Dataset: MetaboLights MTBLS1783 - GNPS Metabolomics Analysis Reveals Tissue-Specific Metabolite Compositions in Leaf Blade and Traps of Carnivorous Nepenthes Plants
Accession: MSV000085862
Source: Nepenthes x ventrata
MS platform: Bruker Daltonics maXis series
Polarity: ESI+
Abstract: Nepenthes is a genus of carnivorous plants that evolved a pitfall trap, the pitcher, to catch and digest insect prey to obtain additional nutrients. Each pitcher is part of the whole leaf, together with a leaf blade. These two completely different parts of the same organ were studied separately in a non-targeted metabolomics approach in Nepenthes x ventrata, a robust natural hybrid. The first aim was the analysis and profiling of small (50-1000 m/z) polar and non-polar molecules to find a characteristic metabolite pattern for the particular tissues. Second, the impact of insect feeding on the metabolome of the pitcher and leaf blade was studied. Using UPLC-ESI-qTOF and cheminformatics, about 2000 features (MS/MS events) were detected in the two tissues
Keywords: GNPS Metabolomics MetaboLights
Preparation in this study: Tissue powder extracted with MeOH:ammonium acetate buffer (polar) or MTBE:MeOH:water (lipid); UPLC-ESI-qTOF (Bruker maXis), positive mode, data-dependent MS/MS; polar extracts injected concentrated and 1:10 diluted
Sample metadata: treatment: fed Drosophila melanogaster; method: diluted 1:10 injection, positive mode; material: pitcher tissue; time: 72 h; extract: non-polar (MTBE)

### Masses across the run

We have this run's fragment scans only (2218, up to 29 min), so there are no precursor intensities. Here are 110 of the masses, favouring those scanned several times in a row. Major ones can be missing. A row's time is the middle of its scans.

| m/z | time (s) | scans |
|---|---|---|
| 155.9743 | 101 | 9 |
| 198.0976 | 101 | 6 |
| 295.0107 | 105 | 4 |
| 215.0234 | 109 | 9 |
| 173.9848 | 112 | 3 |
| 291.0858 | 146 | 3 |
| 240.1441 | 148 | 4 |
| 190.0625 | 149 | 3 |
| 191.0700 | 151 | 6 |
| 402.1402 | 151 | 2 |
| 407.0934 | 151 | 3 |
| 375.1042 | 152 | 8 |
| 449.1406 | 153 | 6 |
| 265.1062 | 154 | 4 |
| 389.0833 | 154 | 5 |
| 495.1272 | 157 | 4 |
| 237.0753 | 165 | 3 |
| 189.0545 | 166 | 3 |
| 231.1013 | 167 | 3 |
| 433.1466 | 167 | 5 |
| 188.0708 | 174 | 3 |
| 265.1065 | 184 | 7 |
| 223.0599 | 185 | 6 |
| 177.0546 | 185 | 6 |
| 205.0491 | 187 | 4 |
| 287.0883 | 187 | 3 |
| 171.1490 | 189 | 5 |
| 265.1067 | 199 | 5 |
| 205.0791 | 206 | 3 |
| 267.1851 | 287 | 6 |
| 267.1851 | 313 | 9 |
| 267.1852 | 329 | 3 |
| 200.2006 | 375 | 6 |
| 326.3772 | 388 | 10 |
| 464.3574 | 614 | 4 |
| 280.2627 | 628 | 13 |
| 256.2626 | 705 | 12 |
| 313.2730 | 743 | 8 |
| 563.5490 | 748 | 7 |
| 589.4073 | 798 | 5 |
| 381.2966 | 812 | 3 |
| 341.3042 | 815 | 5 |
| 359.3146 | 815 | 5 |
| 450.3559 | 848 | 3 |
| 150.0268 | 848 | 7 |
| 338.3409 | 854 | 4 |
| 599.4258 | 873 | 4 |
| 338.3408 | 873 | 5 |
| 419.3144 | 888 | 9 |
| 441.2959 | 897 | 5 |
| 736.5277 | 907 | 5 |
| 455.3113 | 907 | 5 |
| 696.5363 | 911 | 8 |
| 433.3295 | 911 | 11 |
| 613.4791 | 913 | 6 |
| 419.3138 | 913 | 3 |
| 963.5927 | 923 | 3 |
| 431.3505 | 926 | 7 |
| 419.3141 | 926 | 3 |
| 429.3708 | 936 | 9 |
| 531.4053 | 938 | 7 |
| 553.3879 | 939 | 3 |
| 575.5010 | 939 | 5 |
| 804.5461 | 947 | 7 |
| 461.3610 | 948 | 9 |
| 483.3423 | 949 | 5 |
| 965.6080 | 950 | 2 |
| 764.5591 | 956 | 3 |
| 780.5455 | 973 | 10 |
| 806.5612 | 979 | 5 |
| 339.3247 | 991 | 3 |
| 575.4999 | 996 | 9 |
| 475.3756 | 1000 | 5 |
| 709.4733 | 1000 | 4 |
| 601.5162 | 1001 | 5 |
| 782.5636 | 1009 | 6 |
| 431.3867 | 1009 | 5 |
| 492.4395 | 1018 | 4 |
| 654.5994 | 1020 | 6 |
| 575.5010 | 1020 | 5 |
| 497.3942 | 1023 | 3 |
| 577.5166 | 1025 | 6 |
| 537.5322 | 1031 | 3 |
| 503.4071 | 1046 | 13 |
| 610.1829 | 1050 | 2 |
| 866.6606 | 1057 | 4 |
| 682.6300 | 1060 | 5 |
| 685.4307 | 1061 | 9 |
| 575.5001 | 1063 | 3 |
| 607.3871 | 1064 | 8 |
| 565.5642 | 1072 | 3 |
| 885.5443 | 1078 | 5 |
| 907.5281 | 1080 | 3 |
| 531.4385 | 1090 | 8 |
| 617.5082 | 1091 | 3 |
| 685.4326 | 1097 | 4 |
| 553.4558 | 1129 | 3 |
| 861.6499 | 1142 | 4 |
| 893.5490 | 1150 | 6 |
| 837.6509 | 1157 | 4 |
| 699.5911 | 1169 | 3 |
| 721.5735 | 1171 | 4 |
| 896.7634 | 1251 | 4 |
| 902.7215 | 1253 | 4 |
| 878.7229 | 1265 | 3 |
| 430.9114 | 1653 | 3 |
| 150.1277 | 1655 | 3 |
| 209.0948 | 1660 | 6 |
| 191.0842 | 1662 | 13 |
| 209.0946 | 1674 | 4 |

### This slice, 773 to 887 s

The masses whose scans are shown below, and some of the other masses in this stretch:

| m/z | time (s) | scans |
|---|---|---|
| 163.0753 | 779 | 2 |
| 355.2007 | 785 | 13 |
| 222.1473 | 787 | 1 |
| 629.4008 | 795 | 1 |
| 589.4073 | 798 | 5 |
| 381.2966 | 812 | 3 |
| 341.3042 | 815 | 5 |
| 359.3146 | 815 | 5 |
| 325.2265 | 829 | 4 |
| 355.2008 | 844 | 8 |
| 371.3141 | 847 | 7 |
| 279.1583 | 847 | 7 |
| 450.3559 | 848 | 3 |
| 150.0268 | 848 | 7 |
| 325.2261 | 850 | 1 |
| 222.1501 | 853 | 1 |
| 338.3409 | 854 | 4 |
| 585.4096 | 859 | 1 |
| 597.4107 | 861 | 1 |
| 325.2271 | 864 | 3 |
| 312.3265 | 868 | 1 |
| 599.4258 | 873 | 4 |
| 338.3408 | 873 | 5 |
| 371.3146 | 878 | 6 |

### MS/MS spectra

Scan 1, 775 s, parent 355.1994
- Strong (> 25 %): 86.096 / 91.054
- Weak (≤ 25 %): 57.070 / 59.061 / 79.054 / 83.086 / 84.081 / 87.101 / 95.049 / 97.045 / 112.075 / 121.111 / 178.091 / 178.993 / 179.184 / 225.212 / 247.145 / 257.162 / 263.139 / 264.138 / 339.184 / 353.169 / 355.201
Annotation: Composition C21H27N2O3+; not identified further. This scan alone may not settle the call.

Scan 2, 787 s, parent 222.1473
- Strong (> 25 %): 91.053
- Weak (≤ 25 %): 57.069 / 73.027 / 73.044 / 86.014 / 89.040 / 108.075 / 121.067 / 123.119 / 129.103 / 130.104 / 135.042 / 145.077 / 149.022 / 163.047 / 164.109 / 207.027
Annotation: Composition C13H20NO2+; not identified further. This scan alone may not settle the call.

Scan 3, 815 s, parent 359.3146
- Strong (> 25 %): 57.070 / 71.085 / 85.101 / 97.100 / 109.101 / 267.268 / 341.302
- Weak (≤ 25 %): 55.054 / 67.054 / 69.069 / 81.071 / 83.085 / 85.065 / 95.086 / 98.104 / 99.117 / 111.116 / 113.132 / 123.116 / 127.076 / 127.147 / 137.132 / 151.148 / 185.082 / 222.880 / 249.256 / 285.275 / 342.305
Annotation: C21H42O4, [M+H]+: MG 18:0 or an isomer (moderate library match). Branching and the place of the chain on the backbone are not determined.

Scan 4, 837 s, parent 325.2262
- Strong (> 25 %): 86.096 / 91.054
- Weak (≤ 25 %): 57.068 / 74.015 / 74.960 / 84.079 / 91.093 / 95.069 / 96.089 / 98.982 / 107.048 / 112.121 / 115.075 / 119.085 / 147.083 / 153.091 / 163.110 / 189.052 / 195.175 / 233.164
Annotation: [M]+ of C21H29N2O, probably Denatonium, CC[N+](CC)(CC(=O)Nc1c(C)cccc1C)Cc1ccccc1. Class: Carboxylic acids and derivatives.
Possible structures for C21H29N2O [M]+ (probability): 0.83 Denatonium, CC[N+](CC)(CC(=O)Nc1c(C)cccc1C)Cc1ccccc1; 0.17 other

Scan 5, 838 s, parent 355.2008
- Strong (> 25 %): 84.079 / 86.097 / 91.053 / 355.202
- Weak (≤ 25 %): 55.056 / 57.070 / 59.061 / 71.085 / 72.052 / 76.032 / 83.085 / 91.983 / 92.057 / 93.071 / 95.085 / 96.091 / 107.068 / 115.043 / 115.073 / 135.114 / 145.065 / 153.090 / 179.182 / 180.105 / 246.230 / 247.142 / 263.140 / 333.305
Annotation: Ion formula probably C21H27N2O3+.

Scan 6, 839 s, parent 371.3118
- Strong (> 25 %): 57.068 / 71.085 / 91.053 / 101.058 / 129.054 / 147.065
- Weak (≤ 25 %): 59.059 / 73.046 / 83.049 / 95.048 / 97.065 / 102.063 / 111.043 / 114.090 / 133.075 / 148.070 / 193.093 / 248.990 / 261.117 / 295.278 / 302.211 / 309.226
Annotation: [M+H]+ of C22H42O4, probably Di(2-ethylhexyl) adipate, CCCCC(CC)COC(=O)CCCCC(=O)OCC(CC)CCCC.
Possible structures for C22H42O4 [M+H]+ (probability): 0.82 Di(2-ethylhexyl) adipate, CCCCC(CC)COC(=O)CCCCC(=O)OCC(CC)CCCC; 0.18 other

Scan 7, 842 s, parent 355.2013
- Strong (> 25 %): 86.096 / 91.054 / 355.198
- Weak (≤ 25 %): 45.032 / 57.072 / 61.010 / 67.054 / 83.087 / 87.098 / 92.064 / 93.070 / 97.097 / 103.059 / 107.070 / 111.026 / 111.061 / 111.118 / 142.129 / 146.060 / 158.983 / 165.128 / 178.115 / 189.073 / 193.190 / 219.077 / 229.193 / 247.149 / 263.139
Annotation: Ion formula probably C21H27N2O3+. This scan alone may not settle the call.

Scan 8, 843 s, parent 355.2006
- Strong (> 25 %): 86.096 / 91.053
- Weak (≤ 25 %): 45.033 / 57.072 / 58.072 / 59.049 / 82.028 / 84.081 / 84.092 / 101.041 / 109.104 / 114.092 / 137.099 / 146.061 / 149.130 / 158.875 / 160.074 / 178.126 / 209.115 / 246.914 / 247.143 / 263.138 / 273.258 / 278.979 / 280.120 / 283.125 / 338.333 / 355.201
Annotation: Fragments: 263.138 C14H19N2O3+, 91.053 C7H7+, 86.096 C5H12N+. Ion formula probably C21H27N2O3+.

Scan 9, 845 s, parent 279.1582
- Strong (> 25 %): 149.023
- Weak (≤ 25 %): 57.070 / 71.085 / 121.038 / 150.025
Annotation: Likely formula C16H22O4 ([M+H]+, ion C16H23O4+). Class: Benzene and substituted derivatives.
Possible structures for C16H22O4 [M+H]+ (probability): 0.21 Octyl hydrogen phthalate, CCCCCCCCOC(=O)c1ccccc1C(=O)O; 0.07 Diisobutyl phthalate, CC(C)COC(=O)c1ccccc1C(=O)OCC(C)C; 0.07 Dibutyl phthalate, CCCCOC(=O)c1ccccc1C(=O)OCCCC; 0.65 other

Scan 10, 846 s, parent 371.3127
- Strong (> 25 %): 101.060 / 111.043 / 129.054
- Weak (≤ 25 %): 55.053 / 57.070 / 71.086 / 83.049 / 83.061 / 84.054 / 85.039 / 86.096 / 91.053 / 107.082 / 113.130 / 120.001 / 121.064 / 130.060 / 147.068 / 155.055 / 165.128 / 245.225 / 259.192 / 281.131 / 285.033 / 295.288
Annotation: Small ions: 86.096 C5H12N+, 85.039 C3H5N2O+, 71.086 C5H11+, 57.070 C4H9+, 55.053 C4H7+.

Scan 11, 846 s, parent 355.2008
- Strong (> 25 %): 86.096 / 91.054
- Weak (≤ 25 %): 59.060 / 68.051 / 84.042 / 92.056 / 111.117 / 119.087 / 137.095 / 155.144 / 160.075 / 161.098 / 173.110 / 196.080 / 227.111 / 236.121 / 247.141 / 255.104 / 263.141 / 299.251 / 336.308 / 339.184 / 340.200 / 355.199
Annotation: Ion formula probably C21H27N2O3+. This scan alone may not settle the call.

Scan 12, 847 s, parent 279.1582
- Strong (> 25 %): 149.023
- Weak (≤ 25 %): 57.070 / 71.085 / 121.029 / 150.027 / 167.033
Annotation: Likely formula C16H22O4 ([M+H]+, ion C16H23O4+).

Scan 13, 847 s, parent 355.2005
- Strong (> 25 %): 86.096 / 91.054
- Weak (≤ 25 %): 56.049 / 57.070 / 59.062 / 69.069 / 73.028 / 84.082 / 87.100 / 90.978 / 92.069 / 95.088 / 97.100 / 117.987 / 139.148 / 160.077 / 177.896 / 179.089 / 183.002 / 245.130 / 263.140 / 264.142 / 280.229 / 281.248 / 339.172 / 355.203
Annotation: Ion formula probably C21H27N2O3+. This scan alone may not settle the call.

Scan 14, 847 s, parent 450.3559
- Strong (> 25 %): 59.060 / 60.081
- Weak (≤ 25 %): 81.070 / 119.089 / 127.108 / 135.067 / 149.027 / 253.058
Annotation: Small ions: 81.070 C6H9+, 60.081 C3H10N+, 59.060 C2H7N2+.

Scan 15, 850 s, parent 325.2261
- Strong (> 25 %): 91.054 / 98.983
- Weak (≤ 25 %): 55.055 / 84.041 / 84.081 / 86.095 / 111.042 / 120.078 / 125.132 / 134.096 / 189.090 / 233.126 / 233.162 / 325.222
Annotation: Fragments: 233.162 C14H21N2O+, 134.096 C9H12N+, 91.054 C7H7+, 86.095 C5H12N+, 84.081 C5H10N+, 55.055 C4H7+. [M]+ of C21H29N2O, probably Denatonium, CC[N+](CC)(CC(=O)Nc1c(C)cccc1C)Cc1ccccc1. Class: Carboxylic acids and derivatives.
Possible structures for C21H29N2O [M]+ (probability): 0.85 Denatonium, CC[N+](CC)(CC(=O)Nc1c(C)cccc1C)Cc1ccccc1; 0.15 other

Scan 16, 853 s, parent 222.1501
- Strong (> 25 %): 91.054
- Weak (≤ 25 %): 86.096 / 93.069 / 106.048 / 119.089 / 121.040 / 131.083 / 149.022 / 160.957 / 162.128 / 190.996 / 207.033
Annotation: Ion formula probably C13H20NO2+.

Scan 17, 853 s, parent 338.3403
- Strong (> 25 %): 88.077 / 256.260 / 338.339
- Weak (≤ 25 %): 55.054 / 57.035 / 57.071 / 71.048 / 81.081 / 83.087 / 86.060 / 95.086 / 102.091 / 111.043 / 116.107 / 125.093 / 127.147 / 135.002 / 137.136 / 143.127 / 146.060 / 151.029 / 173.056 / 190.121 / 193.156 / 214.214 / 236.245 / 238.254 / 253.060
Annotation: Likely formula C22H43NO ([M+H]+, ion C22H44NO+).
Possible structures for C22H43NO [M+H]+ (probability): 0.15 N-[(Z)-octadec-9-enyl]butanamide, CCCCCCCCC=CCCCCCCCCNC(=O)CCC; 0.85 other

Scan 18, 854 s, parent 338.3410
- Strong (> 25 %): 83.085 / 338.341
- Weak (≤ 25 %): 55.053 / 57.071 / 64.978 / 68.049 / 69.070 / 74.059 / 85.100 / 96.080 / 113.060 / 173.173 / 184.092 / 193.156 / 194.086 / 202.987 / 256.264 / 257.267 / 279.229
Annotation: Ion formula probably C22H44NO+.
Possible structures for C22H43NO [M+H]+ (probability): 0.11 N-cyclohexylhexadecanamide, CCCCCCCCCCCCCCCC(=O)NC1CCCCC1; 0.89 other

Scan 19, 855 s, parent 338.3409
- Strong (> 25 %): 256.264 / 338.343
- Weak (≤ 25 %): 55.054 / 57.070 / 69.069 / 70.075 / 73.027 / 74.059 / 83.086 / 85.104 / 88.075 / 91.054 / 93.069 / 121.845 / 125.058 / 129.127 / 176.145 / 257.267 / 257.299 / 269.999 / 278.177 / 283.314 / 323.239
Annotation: Ion formula probably C22H44NO+.
Possible structures for C22H43NO [M+H]+ (probability): 0.13 N-cyclohexylhexadecanamide, CCCCCCCCCCCCCCCC(=O)NC1CCCCC1; 0.87 other

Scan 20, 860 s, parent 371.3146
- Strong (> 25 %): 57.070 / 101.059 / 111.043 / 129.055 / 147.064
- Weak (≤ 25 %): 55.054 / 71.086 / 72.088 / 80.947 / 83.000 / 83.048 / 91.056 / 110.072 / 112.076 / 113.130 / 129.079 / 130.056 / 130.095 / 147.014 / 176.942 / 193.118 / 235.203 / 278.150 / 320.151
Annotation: Tentative: Di(2-ethylhexyl) adipate (C22H42O4, [M+H]+), C(C)C(CCCC)COC(=O)CCCCC(=O)OCC(CC)CCCC, or a close isomer.

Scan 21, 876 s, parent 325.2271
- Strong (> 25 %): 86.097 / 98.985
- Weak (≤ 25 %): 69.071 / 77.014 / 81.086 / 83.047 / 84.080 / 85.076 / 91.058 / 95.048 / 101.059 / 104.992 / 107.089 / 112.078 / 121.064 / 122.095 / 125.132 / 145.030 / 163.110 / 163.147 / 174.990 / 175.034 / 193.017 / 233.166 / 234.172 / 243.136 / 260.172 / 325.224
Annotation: Composition C21H29N2O+; not identified further.

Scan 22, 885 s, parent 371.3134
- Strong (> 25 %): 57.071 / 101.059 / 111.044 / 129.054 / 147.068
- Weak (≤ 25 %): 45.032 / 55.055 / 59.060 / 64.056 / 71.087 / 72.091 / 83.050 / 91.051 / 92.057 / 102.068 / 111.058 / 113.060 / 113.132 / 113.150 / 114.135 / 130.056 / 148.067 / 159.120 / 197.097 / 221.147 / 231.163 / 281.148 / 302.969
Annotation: Composition C22H43O4+; not identified further. This scan alone may not settle the call.

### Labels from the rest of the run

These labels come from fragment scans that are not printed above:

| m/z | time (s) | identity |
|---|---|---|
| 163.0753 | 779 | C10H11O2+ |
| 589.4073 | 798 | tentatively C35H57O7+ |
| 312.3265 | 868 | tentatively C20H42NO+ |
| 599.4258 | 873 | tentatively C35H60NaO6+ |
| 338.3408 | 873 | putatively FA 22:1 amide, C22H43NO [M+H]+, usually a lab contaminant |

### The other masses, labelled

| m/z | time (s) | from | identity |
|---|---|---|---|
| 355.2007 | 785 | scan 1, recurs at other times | probably C21H27N2O3+ (perhaps background, or a peak's tail) |
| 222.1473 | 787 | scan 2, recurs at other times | probably C13H20NO2+ (perhaps background, or a peak's tail) |
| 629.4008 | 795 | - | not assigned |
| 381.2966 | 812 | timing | probably [M+Na]+ of the molecule that gives 359.3146 (tentatively MG 18:0 or an isomer) |
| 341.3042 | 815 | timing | probably [M+H-H2O]+ of the molecule that gives 359.3146 (tentatively MG 18:0 or an isomer) |
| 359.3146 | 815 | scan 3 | tentatively MG 18:0 or an isomer, C21H42O4 [M+H]+ |
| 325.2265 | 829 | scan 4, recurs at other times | likely Denatonium, C21H29N2O [M]+, usually a lab contaminant (perhaps background, or a peak's tail) |
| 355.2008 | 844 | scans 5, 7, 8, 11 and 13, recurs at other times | tentatively C21H27N2O3+ (perhaps background, or a peak's tail) |
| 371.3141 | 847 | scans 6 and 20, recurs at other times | likely Di(2-ethylhexyl) adipate, C22H42O4 [M+H]+, usually a lab contaminant (perhaps background, or a peak's tail) |
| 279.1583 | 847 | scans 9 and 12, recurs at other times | probably C16H22O4 [M+H]+ (perhaps background, or a peak's tail) |
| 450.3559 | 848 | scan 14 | not assigned |
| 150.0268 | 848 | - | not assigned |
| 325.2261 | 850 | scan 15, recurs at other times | likely Denatonium, C21H29N2O [M]+, usually a lab contaminant (perhaps background, or a peak's tail) |
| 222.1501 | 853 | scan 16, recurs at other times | tentatively C13H20NO2+ (perhaps background, or a peak's tail) |
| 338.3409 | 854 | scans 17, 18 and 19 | probably C22H43NO [M+H]+ |
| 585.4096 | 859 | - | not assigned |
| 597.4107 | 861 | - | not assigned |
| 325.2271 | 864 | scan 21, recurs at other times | C21H29N2O+ (perhaps background, or a peak's tail) |
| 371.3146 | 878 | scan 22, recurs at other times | probably C22H43O4+ (perhaps background, or a peak's tail) |

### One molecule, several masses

- At 815 s, 3 masses probably come from one molecule, tentatively MG 18:0 or an isomer (C21H42O4): 359.3146 [M+H]+, 381.2966 [M+Na]+ and 341.3042 [M+H-H2O]+.